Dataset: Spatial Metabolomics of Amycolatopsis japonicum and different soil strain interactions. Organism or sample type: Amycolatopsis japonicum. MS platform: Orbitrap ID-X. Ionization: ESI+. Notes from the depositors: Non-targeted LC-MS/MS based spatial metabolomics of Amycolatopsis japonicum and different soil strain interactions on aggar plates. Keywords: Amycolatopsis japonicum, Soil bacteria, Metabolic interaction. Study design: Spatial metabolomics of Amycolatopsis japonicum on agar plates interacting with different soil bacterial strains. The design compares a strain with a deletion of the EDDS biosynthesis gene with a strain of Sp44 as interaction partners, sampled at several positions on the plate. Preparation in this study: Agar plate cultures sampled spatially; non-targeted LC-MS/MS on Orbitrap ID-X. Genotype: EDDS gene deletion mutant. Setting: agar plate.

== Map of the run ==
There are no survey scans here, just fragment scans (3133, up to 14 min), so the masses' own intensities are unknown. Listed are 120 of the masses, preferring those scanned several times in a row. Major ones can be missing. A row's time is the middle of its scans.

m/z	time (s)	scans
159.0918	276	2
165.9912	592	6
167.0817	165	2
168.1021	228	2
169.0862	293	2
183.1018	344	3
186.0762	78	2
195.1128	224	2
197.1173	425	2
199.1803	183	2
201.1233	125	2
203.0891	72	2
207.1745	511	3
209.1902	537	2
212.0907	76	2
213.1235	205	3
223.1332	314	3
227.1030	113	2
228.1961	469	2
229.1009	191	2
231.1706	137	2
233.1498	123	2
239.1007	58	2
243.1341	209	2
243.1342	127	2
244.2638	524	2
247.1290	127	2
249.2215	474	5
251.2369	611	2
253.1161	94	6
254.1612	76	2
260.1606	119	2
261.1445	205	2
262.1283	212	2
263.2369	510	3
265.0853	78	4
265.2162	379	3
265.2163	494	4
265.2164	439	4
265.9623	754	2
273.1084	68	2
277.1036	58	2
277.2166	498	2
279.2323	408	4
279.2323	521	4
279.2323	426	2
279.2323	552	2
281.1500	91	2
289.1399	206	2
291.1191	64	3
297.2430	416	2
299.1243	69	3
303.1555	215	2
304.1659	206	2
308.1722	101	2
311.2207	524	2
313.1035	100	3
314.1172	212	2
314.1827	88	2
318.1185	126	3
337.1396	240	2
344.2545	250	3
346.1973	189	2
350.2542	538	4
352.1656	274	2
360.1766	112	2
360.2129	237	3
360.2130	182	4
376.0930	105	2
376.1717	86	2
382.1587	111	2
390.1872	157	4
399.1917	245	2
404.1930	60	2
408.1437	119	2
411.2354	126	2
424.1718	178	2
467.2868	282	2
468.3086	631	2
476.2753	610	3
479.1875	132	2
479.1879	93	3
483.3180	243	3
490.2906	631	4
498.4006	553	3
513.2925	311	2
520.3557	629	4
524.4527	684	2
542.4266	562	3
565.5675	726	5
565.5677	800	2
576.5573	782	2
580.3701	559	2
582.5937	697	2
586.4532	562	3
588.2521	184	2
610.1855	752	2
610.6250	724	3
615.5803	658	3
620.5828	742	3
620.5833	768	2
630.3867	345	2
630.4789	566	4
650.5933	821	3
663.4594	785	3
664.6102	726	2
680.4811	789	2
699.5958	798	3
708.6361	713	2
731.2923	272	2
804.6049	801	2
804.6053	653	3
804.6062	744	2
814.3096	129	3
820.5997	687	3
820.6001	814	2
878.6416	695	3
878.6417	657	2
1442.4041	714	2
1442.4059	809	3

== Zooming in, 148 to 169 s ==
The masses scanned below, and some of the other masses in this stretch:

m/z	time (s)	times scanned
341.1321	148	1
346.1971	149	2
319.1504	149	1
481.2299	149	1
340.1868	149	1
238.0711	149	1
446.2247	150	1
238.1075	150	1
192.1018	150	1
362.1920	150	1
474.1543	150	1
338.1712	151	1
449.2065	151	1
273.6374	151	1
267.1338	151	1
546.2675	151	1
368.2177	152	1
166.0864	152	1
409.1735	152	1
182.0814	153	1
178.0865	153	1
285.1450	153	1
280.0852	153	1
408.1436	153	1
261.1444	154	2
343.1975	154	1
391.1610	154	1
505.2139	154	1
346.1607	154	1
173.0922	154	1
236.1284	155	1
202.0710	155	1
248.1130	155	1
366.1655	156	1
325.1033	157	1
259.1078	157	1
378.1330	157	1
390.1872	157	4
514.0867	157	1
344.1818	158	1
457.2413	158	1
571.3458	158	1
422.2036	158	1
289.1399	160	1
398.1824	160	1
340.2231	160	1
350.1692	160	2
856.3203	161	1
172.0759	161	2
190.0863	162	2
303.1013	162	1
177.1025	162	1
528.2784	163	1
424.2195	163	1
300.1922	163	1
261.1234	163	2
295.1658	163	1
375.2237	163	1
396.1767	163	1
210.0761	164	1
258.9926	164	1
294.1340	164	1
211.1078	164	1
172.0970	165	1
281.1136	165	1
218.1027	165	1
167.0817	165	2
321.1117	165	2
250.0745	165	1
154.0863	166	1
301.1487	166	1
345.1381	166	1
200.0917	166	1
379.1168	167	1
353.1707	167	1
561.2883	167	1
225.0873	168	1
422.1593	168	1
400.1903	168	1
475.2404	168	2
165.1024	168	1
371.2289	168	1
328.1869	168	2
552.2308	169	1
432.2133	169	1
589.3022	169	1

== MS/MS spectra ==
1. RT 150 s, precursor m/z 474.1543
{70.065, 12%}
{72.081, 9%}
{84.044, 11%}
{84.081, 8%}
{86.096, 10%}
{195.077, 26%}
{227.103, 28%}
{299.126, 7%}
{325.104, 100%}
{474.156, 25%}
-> Ranked ion formulas (unconfirmed): C19H28N3O9S+, score 0.20. By mass alone: 86.096 C5H12N+, 84.081 C5H10N+, 84.044 C4H6NO+, 72.081 C4H10N+, 70.065 C4H8N+.

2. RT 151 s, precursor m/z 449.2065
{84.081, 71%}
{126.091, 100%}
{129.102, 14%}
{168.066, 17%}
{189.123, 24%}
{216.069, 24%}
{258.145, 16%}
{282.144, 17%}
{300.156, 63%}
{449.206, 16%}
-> Ion C18H33N4O7S+, likely [M+H]+ of C18H32N4O7S; structure open. Likely class: Carboxylic acids and derivatives.
Structure candidates for C18H32N4O7S [M+H]+, most likely first:
CSCCC(NC(=O)CCC(N)C(=O)NC(CCCCNC(C)=O)C(=O)O)C(=O)O (in silico) (0.13)
other (0.87)
Annotated peaks:
84.081 C5H10N+
126.091 C7H12NO+
129.102 C6H13N2O+
168.066 C8H10NO3+
189.123 C8H17N2O3+
216.069 C9H14NO3S+
258.145 C11H20N3O4+
282.144 C13H20N3O4+
300.156 C15H24O6+•
449.206 C18H33N4O7S+ (precursor)

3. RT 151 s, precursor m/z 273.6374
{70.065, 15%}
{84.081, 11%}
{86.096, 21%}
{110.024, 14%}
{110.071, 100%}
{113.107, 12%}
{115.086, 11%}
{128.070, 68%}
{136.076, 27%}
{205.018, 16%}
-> By mass alone: 70.065 C4H8N+. Often a marker: 70.065 (proline immonium); isomers are possible.

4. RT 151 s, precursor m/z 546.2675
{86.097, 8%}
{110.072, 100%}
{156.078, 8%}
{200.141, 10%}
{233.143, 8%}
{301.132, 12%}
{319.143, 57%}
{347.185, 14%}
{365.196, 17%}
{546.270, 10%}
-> Ion C25H36N7O7+, likely [M+H]+ of C25H35N7O7; structure open. Likely class: Polypeptides.
Structure candidates for C25H35N7O7 [M+H]+, most likely first:
CCC(C)C(NC(=O)C(N)CC(N)=O)C(=O)NC(Cc1cnc[nH]1)C(=O)NC(Cc1ccc(O)cc1)C(=O)O (in silico) (0.08)
CC(C)CC(NC(=O)C(N)CC(N)=O)C(=O)NC(Cc1cnc[nH]1)C(=O)NC(Cc1ccc(O)cc1)C(=O)O (in silico) (0.05)
other (0.87)
Annotated peaks:
86.097 C5H12N+
110.072 C5H8N3+
546.270 C25H36N7O7+ (precursor)

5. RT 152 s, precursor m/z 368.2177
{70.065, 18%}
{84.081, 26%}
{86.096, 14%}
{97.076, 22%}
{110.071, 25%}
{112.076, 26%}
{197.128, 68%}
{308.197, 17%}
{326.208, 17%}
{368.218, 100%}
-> Best ion formula, uncertain: C18H30N3O5+.
Annotated peaks:
70.065 C4H8N+
84.081 C5H10N+
86.096 C5H12N+
97.076 C5H9N2+
110.071 C5H8N3+
112.076 C6H10NO+
197.128 C10H17N2O2+
308.197 C16H26N3O3+
326.208 C16H28N3O4+
368.218 C18H30N3O5+ (precursor)

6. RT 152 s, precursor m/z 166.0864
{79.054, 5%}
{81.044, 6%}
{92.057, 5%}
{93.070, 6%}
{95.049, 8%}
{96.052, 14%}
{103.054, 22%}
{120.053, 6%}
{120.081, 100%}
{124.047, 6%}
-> Formula C9H11NO2, ion [M+H]+. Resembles Phenylalanine (NC(Cc1ccccc1)C(=O)O) but not peak for peak; possibly an isomer. Belongs to Carboxylic acids and derivatives.
Annotated peaks:
79.054 C6H7+
93.070 C7H9+
95.049 C6H7O+
103.054 C8H7+
120.081 C8H10N+

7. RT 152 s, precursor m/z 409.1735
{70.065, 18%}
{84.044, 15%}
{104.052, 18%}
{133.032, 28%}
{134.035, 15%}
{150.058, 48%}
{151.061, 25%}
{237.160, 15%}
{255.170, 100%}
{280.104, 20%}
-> By mass alone: 151.061 C6H7N4O+, 84.044 C4H6NO+, 70.065 C4H8N+. Often a marker: 84.044 (glutamate or glutamine fragment), 70.065 (proline immonium); isomers are possible.

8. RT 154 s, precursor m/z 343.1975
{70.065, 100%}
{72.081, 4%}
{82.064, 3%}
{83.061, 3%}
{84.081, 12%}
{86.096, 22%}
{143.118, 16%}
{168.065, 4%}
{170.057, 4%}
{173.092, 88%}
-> Ion C15H27N4O5+, likely [M+H]+ of C15H26N4O5; structure open. Likely class: Polypeptides.
Structure candidates for C15H26N4O5 [M+H]+, most likely first:
CC(C)CC(NC(=O)CN)C(=O)N1CCCC1C(=O)NCC(=O)O (in silico) (0.09)
CCC(C)C(NC(=O)CN)C(=O)N1CCCC1C(=O)NCC(=O)O (in silico) (0.04)
other (0.87)
Annotated peaks:
70.065 C4H8N+
84.081 C5H10N+
86.096 C5H12N+
143.118 C7H15N2O+
168.065 C8H10NO3+
173.092 C7H13N2O3+

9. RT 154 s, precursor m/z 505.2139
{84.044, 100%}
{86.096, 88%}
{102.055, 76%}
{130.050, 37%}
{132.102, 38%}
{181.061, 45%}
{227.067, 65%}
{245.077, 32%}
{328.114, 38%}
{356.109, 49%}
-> Ion C20H33N4O11+, likely [M+H]+ of C20H32N4O11; structure open. Likely class: Polypeptides.
Annotated peaks:
84.044 C4H6NO+
86.096 C5H12N+
102.055 C4H8NO2+
130.050 C5H8NO3+
132.102 C6H14NO2+
181.061 C8H9N2O3+
227.067 C9H11N2O5+
245.077 C9H13N2O6+
328.114 C13H18N3O7+
356.109 C14H18N3O8+

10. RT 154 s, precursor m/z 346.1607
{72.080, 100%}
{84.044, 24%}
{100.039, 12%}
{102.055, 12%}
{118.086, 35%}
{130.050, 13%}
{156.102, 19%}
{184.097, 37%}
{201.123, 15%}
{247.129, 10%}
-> Ion C14H24N3O7+, likely [M+H]+ of C14H23N3O7; structure open. Likely class: Carboxylic acids and derivatives.
Structure candidates for C14H23N3O7 [M+H]+, most likely first:
CC(=O)NCC(=O)NC(CCC(=O)NC(C(=O)O)C(C)C)C(=O)O (in silico) (0.11)
other (0.89)
Annotated peaks:
72.080 C4H10N+
84.044 C4H6NO+
100.039 C4H6NO2+
102.055 C4H8NO2+
118.086 C5H12NO2+
130.050 C5H8NO3+
156.102 C8H14NO2+
184.097 C9H14NO3+
201.123 C9H17N2O3+
247.129 C10H19N2O5+

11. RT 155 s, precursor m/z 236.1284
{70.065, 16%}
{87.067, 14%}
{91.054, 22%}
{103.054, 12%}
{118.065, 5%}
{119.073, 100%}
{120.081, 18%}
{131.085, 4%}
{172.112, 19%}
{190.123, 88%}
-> Ion C13H18NO3+, likely [M+H]+ of C13H17NO3; structure open. Likely class: Carboxylic acids and derivatives.
Structure candidates for C13H17NO3 [M+H]+, most likely first:
CC(=O)C(C)NC(Cc1ccccc1)C(=O)O (in silico) (0.19)
other (0.81)
Annotated peaks:
70.065 C4H8N+
91.054 C7H7+
103.054 C8H7+
118.065 C8H8N+
119.073 C8H9N+•
120.081 C8H10N+
131.085 C10H11+
172.112 C12H14N+
190.123 C12H16NO+

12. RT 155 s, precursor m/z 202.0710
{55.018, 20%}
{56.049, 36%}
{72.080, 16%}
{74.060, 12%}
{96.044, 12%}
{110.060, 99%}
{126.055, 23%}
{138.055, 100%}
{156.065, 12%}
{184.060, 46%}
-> The ion is C8H12NO5+. Likely class: Carboxylic acids and derivatives.
Annotated peaks:
55.018 C3H3O+
56.049 C3H6N+
72.080 C4H10N+
74.060 C3H8NO+
96.044 C5H6NO+
110.060 C6H8NO+
126.055 C6H8NO2+
138.055 C7H8NO2+
156.065 C7H10NO3+
184.060 C8H10NO4+

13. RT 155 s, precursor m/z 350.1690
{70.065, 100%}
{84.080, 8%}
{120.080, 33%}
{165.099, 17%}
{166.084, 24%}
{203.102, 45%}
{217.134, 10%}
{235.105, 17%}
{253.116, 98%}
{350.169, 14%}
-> Ion C15H25N3NaO5+, likely [M+Na]+ of C15H25N3O5; structure open.
Structure candidates for C15H25N3O5 [M+Na]+, most likely first:
CC(=O)NCCCCC(NC(C)=O)C(=O)N1CCCC1C(=O)O (in silico) (0.15)
other (0.85)
Annotated peaks:
70.065 C4H8N+
84.080 C5H10N+
120.080 C8H10N+
165.099 C7H14N2NaO+
166.084 C7H13NNaO2+
203.102 C8H15N2O4+
217.134 C13H17N2O+
235.105 C10H16N2NaO3+
253.116 C10H18N2NaO4+
350.169 C15H25N3NaO5+ (precursor)

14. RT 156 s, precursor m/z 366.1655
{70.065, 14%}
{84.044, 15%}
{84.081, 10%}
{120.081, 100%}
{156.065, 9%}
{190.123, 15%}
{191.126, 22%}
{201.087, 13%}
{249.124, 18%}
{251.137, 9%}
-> Ion C17H24N3O6+, likely [M+H]+ of C17H23N3O6; structure open.
Structure candidates for C17H23N3O6 [M+H]+, most likely first:
Phe-Glu-Ala, CC(NC(=O)C(CCC(=O)O)NC(=O)C(N)Cc1ccccc1)C(=O)O (0.06)
Glu-Phe-Ala, CC(NC(=O)C(Cc1ccccc1)NC(=O)C(N)CCC(=O)O)C(=O)O (0.04)
other (0.90)
Annotated peaks:
70.065 C4H8N+
84.044 C4H6NO+
84.081 C5H10N+
120.081 C8H10N+
156.065 C7H10NO3+
190.123 C12H16NO+
201.087 C8H13N2O4+
249.124 C13H17N2O3+

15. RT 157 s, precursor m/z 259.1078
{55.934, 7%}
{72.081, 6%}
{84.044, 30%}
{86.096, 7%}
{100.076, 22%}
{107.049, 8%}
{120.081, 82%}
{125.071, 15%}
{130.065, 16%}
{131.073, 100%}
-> Best ion formula, uncertain: C14H15N2O3+.
Annotated peaks:
72.081 C4H10N+
84.044 C4H6NO+
100.076 C5H10NO+
107.049 C7H7O+
120.081 C8H10N+
125.071 C6H9N2O+
130.065 C9H8N+
131.073 C9H9N+•

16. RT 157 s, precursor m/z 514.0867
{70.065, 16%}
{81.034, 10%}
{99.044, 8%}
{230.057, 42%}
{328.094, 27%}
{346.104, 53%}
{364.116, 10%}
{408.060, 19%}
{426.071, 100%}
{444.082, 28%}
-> Ion C19H21N3O12P+, likely [M+H]+ of C19H20N3O12P; structure open.
Structure candidates, most likely first:
C=C(OP(=O)(O)OCC(O)C(O)C(O)Cn1c2nc(=O)[nH]c(=O)c-2cc2ccc(O)cc21)C(=O)O as [M+H]+ (0.17)
O=C(O)C(O)COP(=O)(O)OCC(O)C(O)C(O)Cn1c2cc(=O)ccc-2cc2c(=O)[nH]c(=O)[nH]c21 as [M+H-H2O]+ (0.07)
other (0.76)
Annotated peaks:
70.065 C4H8N+
81.034 C5H5O+
99.044 C5H7O2+
364.116 C18H20O8+•
408.060 C16H15N3O8P+
426.071 C18H19O10P+•
444.082 C18H21O11P+•

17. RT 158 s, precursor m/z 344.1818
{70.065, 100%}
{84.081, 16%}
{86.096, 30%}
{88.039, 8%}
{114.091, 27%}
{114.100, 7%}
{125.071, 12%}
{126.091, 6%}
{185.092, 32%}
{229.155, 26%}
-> Tentatively Asp-Pro-Ile, CCC(C)C(NC(=O)C1CCCN1C(=O)C(N)CC(=O)O)C(=O)O or a related isomer (C15H25N3O6, [M+H]+).
Structure candidates for C15H25N3O6 [M+H]+, most likely first:
Asp-Pro-Ile, CCC(C)C(NC(=O)C1CCCN1C(=O)C(N)CC(=O)O)C(=O)O (0.24)
Asp-Pro-Leu, CC(C)CC(NC(=O)C1CCCN1C(=O)C(N)CC(=O)O)C(=O)O (0.16)
other (0.60)
Annotated peaks:
70.065 C4H8N+
84.081 C5H10N+
86.096 C5H12N+
88.039 C3H6NO2+
114.091 C6H12NO+
125.071 C6H9N2O+
126.091 C7H12NO+
185.092 C8H13N2O3+
229.155 C11H21N2O3+

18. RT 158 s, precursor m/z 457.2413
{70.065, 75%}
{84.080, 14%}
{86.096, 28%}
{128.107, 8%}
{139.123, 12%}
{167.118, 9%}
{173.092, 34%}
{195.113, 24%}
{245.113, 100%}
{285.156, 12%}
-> Ranked ion formulas (unconfirmed): C19H33N6O7+, score 0.21. By mass alone: 173.092 C7H13N2O3+, 167.118 C9H15N2O+, 139.123 C8H15N2+, 128.107 C7H14NO+, 86.096 C5H12N+, 84.080 C5H10N+, 70.065 C4H8N+. Often a marker: 86.096 (leucine or isoleucine immonium), 70.065 (proline immonium); isomers are possible.

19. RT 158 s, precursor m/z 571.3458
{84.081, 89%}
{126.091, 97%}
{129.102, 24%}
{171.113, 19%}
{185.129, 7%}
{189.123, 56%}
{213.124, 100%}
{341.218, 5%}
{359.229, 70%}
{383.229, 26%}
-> Ion C26H47N6O8+, likely [M+H]+ of C26H46N6O8; structure open.
Structure candidates for C26H46N6O8 [M+H]+, most likely first:
CC(=O)NCCCCC(NC(=O)C(CCCCNC(C)=O)NC(=O)C(CCCCNC(C)=O)NC(C)=O)C(=O)O (0.49)
2,6-bis(2,6-diacetamidohexanoylamino)hexanoic acid, CC(=O)NCCCCC(NC(C)=O)C(=O)NCCCCC(NC(=O)C(CCCCNC(C)=O)NC(C)=O)C(=O)O (0.06)
other (0.45)
Annotated peaks:
84.081 C5H10N+
126.091 C7H12NO+
129.102 C6H13N2O+
171.113 C8H15N2O2+
185.129 C9H17N2O2+
189.123 C8H17N2O3+
213.124 C10H17N2O3+
359.229 C16H31N4O5+
383.229 C18H31N4O5+

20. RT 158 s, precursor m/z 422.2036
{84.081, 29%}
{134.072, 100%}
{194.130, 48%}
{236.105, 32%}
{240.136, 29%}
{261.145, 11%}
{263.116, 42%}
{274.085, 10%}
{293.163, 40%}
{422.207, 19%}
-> By mass alone: 84.081 C5H10N+. Often a marker: 84.081 (lysine or pipecolate immonium); isomers are possible.

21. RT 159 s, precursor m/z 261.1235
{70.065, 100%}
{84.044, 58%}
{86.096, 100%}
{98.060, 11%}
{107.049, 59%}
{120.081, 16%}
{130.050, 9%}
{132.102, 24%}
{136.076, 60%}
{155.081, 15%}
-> Likely cyclo(tyrosyl-prolyl), O=C1NC(Cc2ccc(O)cc2)C(=O)N2CCCC12 or a close isomer (C14H16N2O3, [M+H]+). Likely class: Carboxylic acids and derivatives.
Annotated peaks:
70.065 C4H8N+
84.044 C4H6NO+
86.096 C5H12N+
98.060 C5H8NO+
107.049 C7H7O+
120.081 C8H10N+
130.050 C5H8NO3+
136.076 C8H10NO+
155.081 C7H11N2O2+

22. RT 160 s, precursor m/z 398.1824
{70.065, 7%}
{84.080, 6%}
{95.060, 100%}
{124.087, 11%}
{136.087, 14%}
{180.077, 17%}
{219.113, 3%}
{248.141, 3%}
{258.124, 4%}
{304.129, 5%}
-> Ion C20H24N5O4+, likely [M+H]+ of C20H23N5O4; structure open.
Annotated peaks:
70.065 C4H8N+
84.080 C5H10N+
95.060 C5H7N2+
124.087 C6H10N3+
136.087 C7H10N3+
180.077 C8H10N3O2+
304.129 C15H18N3O4+

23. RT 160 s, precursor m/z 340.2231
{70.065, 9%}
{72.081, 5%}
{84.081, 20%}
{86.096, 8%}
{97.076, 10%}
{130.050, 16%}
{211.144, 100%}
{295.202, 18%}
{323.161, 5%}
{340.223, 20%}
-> Best ion formula, uncertain: C17H30N3O4+.
Annotated peaks:
70.065 C4H8N+
72.081 C4H10N+
84.081 C5H10N+
86.096 C5H12N+
97.076 C5H9N2+
130.050 C5H8NO3+
211.144 C11H19N2O2+
295.202 C16H27N2O3+
340.223 C17H30N3O4+ (precursor)

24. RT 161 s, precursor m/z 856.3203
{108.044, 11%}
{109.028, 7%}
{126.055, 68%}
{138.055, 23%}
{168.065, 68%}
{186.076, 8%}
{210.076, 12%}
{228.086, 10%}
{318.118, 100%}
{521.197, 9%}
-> By mass alone: 168.065 C8H10NO3+, 138.055 C7H8NO2+, 126.055 C6H8NO2+, 109.028 C6H5O2+, 108.044 C6H6NO+.

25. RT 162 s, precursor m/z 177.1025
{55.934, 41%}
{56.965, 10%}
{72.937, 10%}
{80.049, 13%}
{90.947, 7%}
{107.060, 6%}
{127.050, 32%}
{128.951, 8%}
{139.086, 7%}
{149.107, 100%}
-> Best ion formula, uncertain: C10H13N2O+.
Annotated peaks:
80.049 C5H6N+
107.060 C6H7N2+
139.086 C7H11N2O+
149.107 C9H13N2+

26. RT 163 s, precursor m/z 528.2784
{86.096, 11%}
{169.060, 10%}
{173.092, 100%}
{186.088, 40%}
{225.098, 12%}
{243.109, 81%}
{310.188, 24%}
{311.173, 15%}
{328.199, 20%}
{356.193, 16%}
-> By mass alone: 173.092 C7H13N2O3+, 169.060 C7H9N2O3+, 86.096 C5H12N+.

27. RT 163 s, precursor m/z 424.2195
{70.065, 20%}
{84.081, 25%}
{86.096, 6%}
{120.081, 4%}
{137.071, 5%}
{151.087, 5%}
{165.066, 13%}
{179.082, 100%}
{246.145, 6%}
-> Ranked ion formulas (unconfirmed): C19H30N5O6+, score 0.32. By mass alone: 137.071 C7H9N2O+, 86.096 C5H12N+, 84.081 C5H10N+, 70.065 C4H8N+. Often a marker: 84.081 (lysine or pipecolate immonium), 70.065 (proline immonium); isomers are possible.

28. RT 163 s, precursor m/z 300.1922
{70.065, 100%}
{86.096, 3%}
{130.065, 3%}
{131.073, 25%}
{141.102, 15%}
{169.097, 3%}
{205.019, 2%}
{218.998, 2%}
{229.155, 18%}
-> Tentatively Ala-Pro-Ile, CCC(C)C(NC(=O)C1CCCN1C(=O)C(C)N)C(=O)O or a related isomer (C14H25N3O4, [M+H]+).
Structure candidates for C14H25N3O4 [M+H]+, most likely first:
Ala-Pro-Ile, CCC(C)C(NC(=O)C1CCCN1C(=O)C(C)N)C(=O)O (0.14)
Ala-Pro-Leu, CC(C)CC(NC(=O)C1CCCN1C(=O)C(C)N)C(=O)O (0.08)
other (0.78)
Annotated peaks:
70.065 C4H8N+
131.073 C9H9N+•
141.102 C7H13N2O+
229.155 C11H21N2O3+

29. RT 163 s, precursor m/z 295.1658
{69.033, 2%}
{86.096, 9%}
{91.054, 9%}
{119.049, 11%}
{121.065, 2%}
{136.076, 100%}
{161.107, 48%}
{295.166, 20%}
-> [M+H]+ of C15H22N2O4: H-Tyr-Leu-OH, CC(C)CC(NC(=O)C(N)Cc1ccc(O)cc1)C(=O)O, or an isomer much like it. Likely class: Carboxylic acids and derivatives.
Structure candidates for C15H22N2O4 [M+H]+, most likely first:
H-Tyr-Leu-OH, CC(C)CC(NC(=O)C(N)Cc1ccc(O)cc1)C(=O)O (0.39)
H-Tyr-Ile-OH, CCC(C)C(NC(=O)C(N)Cc1ccc(O)cc1)C(=O)O (0.09)
other (0.52)
Annotated peaks:
86.096 C5H12N+
91.054 C7H7+
119.049 C8H7O+
136.076 C8H10NO+
161.107 C10H13N2+
295.166 C15H23N2O4+ (precursor)

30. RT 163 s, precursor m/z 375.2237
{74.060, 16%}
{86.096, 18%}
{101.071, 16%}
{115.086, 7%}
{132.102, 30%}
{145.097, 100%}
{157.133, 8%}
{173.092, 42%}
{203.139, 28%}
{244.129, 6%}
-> Ion C16H31N4O6+, likely [M+H]+ of C16H30N4O6; structure open. Likely class: Polypeptides.
Structure candidates for C16H30N4O6 [M+H]+, most likely first:
CC(C)CC(NC(=O)C(C)NC(=O)C(C)NC(=O)C(N)C(C)O)C(=O)O (in silico) (0.07)
CCC(C)C(NC(=O)C(C)NC(=O)C(C)NC(=O)C(N)C(C)O)C(=O)O (in silico) (0.04)
CC(C)CC(NC(=O)C(C)NC(=O)C(N)C(C)O)C(=O)NC(C)C(=O)O (0.03)
other (0.86)
Annotated peaks:
74.060 C3H8NO+
86.096 C5H12N+
101.071 C4H9N2O+
115.086 C5H11N2O+
132.102 C6H14NO2+
145.097 C6H13N2O2+
157.133 C8H17N2O+
173.092 C7H13N2O3+
203.139 C9H19N2O3+
244.129 C10H18N3O4+

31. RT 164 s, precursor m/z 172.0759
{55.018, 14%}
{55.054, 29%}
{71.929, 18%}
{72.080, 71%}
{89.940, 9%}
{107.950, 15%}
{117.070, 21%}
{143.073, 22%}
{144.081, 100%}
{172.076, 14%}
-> The ion is C11H10NO+. This ion alone may not settle the call.
Annotated peaks:
55.018 C3H3O+
117.070 C9H9+
143.073 C10H9N+•
144.081 C10H10N+
172.076 C11H10NO+ (precursor)

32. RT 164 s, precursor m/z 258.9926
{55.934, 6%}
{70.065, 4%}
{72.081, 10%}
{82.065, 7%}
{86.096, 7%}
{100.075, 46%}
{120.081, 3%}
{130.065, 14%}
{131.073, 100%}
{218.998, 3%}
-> No annotation.

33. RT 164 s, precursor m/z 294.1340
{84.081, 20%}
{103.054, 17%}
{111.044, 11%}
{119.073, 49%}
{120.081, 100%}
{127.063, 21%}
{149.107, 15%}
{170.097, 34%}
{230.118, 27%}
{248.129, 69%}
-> Ion C15H20NO5+, likely [M+H]+ of C15H19NO5; structure open.
Annotated peaks:
84.081 C5H10N+
103.054 C8H7+
111.044 C6H7O2+
119.073 C8H9N+•
120.081 C8H10N+
170.097 C12H12N+
248.129 C14H18NO3+

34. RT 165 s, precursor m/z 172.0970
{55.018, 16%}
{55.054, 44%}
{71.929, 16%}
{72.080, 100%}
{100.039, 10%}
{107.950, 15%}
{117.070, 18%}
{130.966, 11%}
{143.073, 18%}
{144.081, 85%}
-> Best ion formula, uncertain: C8H14NO3+.
Structure candidates for C8H15NO4 [M+H-H2O]+, most likely first:
4-[(2-hydroxy-2-methylpropyl)amino]-4-oxobutanoic acid, CC(C)(O)CNC(=O)CCC(=O)O (0.17)
other (0.83)
Annotated peaks:
55.018 C3H3O+
55.054 C4H7+
72.080 C4H10N+
100.039 C4H6NO2+

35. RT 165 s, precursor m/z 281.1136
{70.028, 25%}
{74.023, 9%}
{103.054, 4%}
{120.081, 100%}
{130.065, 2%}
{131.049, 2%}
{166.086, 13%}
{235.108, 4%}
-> Tentatively beta-aspartyl-phenylalanine, NC(CC(=O)NC(Cc1ccccc1)C(=O)O)C(=O)O (C13H16N2O5, [M+H]+).
Structure candidates for C13H16N2O5 [M+H]+, most likely first:
beta-aspartyl-phenylalanine, NC(CC(=O)NC(Cc1ccccc1)C(=O)O)C(=O)O (0.52)
Asp-Phe, NC(CC(=O)O)C(=O)NC(Cc1ccccc1)C(=O)O (0.06)
other (0.42)
Annotated peaks:
70.028 C3H4NO+
74.023 C2H4NO2+
120.081 C8H10N+
166.086 C9H12NO2+

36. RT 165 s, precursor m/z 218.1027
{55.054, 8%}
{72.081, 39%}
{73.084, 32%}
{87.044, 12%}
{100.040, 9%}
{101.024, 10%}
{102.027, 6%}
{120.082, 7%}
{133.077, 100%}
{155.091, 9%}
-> Best ion formula, uncertain: C9H16NO5+. Some main peaks are unassigned, so the spectrum may be mixed.

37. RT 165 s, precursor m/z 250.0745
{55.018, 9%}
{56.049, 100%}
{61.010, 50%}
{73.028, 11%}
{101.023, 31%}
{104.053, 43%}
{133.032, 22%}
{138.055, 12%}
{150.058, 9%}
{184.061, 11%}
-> [M+H]+ of C9H15NO5S, probably N-succinyl methionine, CSCCC(NC(=O)CCC(=O)O)C(=O)O. Likely class: Carboxylic acids and derivatives.
Structure candidates for C9H15NO5S [M+H]+, most likely first:
N-succinyl methionine, CSCCC(NC(=O)CCC(=O)O)C(=O)O (0.74)
other (0.26)
Annotated peaks:
55.018 C3H3O+
56.049 C3H6N+
61.010 C2H5S+
73.028 C3H5O2+
101.023 C4H5O3+ (piece *C(=O)CCC(=O)O)
104.053 C4H10NS+
133.032 C5H9O2S+ (piece *C(CCSC)C(=O)O)
138.055 C7H8NO2+
150.058 C5H12NO2S+ (piece *NC(CCSC)C(=O)O)
184.061 C8H10NO4+

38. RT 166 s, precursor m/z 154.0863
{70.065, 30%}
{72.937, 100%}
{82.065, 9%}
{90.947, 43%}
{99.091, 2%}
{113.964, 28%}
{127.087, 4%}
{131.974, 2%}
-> The ion is C8H12NO2+. This scan alone may not settle the call. Some main peaks are unassigned, so the spectrum may be mixed.

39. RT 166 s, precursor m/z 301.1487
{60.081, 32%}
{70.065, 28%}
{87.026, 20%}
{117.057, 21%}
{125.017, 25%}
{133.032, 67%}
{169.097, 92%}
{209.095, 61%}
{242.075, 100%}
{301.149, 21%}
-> Precursor loses C3H9N to 242.075. By mass alone: 70.065 C4H8N+, 60.081 C3H10N+. Often a marker: 70.065 (proline immonium); isomers are possible.

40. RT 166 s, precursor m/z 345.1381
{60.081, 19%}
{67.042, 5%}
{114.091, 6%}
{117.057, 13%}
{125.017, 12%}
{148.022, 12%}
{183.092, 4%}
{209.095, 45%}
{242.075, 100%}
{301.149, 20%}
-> Best ion formula, uncertain: C17H21N4O2S+.
Structure candidates for C17H21N4O2S [M]+, most likely first:
C[N+](C)(C)C(Cc1cnc(Sc2c[nH]c3ccccc23)[nH]1)C(=O)O (in silico) (0.15)
other (0.85)
Annotated peaks:
60.081 C3H10N+
114.091 C6H12NO+
117.057 C8H7N+•
125.017 C5H5N2S+
148.022 C8H6NS+
209.095 C13H11N3+•
242.075 C13H12N3S+
301.149 C16H21N4S+

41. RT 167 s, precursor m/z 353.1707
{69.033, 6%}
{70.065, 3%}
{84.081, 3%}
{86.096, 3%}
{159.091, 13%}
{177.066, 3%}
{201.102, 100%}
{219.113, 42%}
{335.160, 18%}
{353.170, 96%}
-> Ion C17H25N2O6+, likely [M+H]+ of C17H24N2O6; structure open.
Annotated peaks:
69.033 C4H5O+
159.091 C10H11N2+
201.102 C12H13N2O+
219.113 C12H15N2O2+
335.160 C17H23N2O5+
353.170 C17H25N2O6+ (precursor)

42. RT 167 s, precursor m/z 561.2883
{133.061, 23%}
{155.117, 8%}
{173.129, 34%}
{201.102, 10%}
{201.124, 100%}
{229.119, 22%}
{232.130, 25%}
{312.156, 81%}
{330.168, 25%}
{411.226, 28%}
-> Best ion formula, uncertain: C23H41N6O10+.
Annotated peaks:
133.061 C4H9N2O3+
155.117 C8H15N2O+
173.129 C8H17N2O2+
201.102 C12H13N2O+
201.124 C9H17N2O3+
312.156 C16H24O6+•
330.168 C16H26O7+•
411.226 C22H29N5O3+•

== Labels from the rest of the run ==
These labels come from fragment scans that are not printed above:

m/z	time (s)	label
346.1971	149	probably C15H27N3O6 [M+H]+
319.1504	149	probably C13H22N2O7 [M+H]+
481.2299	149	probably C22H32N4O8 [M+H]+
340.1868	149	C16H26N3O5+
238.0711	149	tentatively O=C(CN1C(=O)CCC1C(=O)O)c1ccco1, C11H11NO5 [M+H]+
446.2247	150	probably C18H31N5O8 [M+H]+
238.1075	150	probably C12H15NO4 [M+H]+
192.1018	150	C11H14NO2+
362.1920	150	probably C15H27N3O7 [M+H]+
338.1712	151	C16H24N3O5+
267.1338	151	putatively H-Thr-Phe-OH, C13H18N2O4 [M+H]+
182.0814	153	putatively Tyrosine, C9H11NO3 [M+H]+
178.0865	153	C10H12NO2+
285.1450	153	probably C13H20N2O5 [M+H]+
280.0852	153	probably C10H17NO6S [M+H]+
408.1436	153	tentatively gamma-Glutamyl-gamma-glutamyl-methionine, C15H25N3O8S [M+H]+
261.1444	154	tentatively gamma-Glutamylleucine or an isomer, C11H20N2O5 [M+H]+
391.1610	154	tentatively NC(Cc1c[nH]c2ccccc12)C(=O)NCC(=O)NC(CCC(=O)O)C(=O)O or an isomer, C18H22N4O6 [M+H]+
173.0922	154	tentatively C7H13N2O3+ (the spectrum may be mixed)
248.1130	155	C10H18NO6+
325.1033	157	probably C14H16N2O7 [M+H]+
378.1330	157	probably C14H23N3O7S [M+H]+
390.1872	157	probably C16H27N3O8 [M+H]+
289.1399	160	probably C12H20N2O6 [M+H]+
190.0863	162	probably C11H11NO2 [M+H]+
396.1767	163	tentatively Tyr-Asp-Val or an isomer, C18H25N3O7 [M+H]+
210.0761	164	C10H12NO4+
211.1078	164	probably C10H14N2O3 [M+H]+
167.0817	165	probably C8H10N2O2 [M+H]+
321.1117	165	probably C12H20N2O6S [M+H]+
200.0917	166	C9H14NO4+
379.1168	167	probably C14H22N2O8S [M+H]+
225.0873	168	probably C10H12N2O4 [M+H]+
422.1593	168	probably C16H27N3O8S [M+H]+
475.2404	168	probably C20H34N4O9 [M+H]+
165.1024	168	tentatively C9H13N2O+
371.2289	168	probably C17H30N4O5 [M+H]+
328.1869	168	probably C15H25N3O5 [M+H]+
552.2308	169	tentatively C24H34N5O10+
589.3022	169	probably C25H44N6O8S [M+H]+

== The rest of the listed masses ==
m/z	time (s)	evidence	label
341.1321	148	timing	probably [M+Na]+ of the molecule that gives 319.1504 (C13H22N2O7)
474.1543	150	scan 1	unlabelled
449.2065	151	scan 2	probably C18H32N4O7S [M+H]+
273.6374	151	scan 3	unlabelled
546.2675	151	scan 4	probably C25H35N7O7 [M+H]+
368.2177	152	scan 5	tentatively C18H30N3O5+
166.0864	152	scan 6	tentatively Phenylalanine or an isomer, C9H11NO2 [M+H]+
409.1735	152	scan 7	unlabelled
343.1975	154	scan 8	probably C15H26N4O5 [M+H]+
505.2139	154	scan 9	probably C20H32N4O11 [M+H]+
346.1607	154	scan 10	probably C14H23N3O7 [M+H]+
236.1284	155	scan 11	probably C13H17NO3 [M+H]+
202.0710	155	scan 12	C8H12NO5+
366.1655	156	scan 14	probably C17H23N3O6 [M+H]+
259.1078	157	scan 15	tentatively C14H15N2O3+
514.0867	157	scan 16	probably C19H20N3O12P [M+H]+
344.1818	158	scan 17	tentatively Asp-Pro-Ile or an isomer, C15H25N3O6 [M+H]+
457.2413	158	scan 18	unlabelled
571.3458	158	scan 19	probably C26H46N6O8 [M+H]+
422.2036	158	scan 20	unlabelled
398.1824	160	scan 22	probably C20H23N5O4 [M+H]+
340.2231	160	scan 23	tentatively C17H30N3O4+
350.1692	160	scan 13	probably C15H25N3O5 [M+Na]+
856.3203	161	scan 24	unlabelled
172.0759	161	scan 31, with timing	probably [M+H-H2O]+ of the molecule that gives 190.0863 (C11H11NO2)
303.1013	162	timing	probably [M+H-H2O]+ of the molecule that gives 321.1117 (C12H20N2O6S)
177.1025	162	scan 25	tentatively C10H13N2O+
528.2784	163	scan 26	unlabelled
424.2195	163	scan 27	unlabelled
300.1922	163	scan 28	tentatively Ala-Pro-Ile or an isomer, C14H25N3O4 [M+H]+
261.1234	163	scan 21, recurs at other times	likely cyclo(tyrosyl-prolyl) or an isomer, C14H16N2O3 [M+H]+ (perhaps background, or a peak's tail)
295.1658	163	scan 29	H-Tyr-Leu-OH or an isomer, C15H22N2O4 [M+H]+
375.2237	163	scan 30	probably C16H30N4O6 [M+H]+
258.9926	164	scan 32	unlabelled
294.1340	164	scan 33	probably C15H19NO5 [M+H]+
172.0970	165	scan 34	tentatively C8H14NO3+
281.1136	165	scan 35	tentatively beta-aspartyl-phenylalanine, C13H16N2O5 [M+H]+
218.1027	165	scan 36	tentatively C9H16NO5+ (the spectrum may be mixed)
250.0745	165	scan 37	likely N-succinyl methionine, C9H15NO5S [M+H]+
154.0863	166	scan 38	probably C8H12NO2+ (the spectrum may be mixed)
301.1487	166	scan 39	unlabelled
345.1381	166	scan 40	tentatively C17H21N4O2S+
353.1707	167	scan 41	probably C17H24N2O6 [M+H]+
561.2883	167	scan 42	tentatively C23H41N6O10+
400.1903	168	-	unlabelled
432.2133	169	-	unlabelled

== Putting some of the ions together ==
- At 149 s, 2 masses probably come from one molecule, C13H22N2O7: 319.1504 [M+H]+ and 341.1321 [M+Na]+.
- At 162 s, 2 masses probably come from one molecule, C11H11NO2: 190.0863 [M+H]+ and 172.0759 [M+H-H2O]+.
- At 165 s, 2 masses probably come from one molecule, C12H20N2O6S: 321.1117 [M+H]+ and 303.1013 [M+H-H2O]+.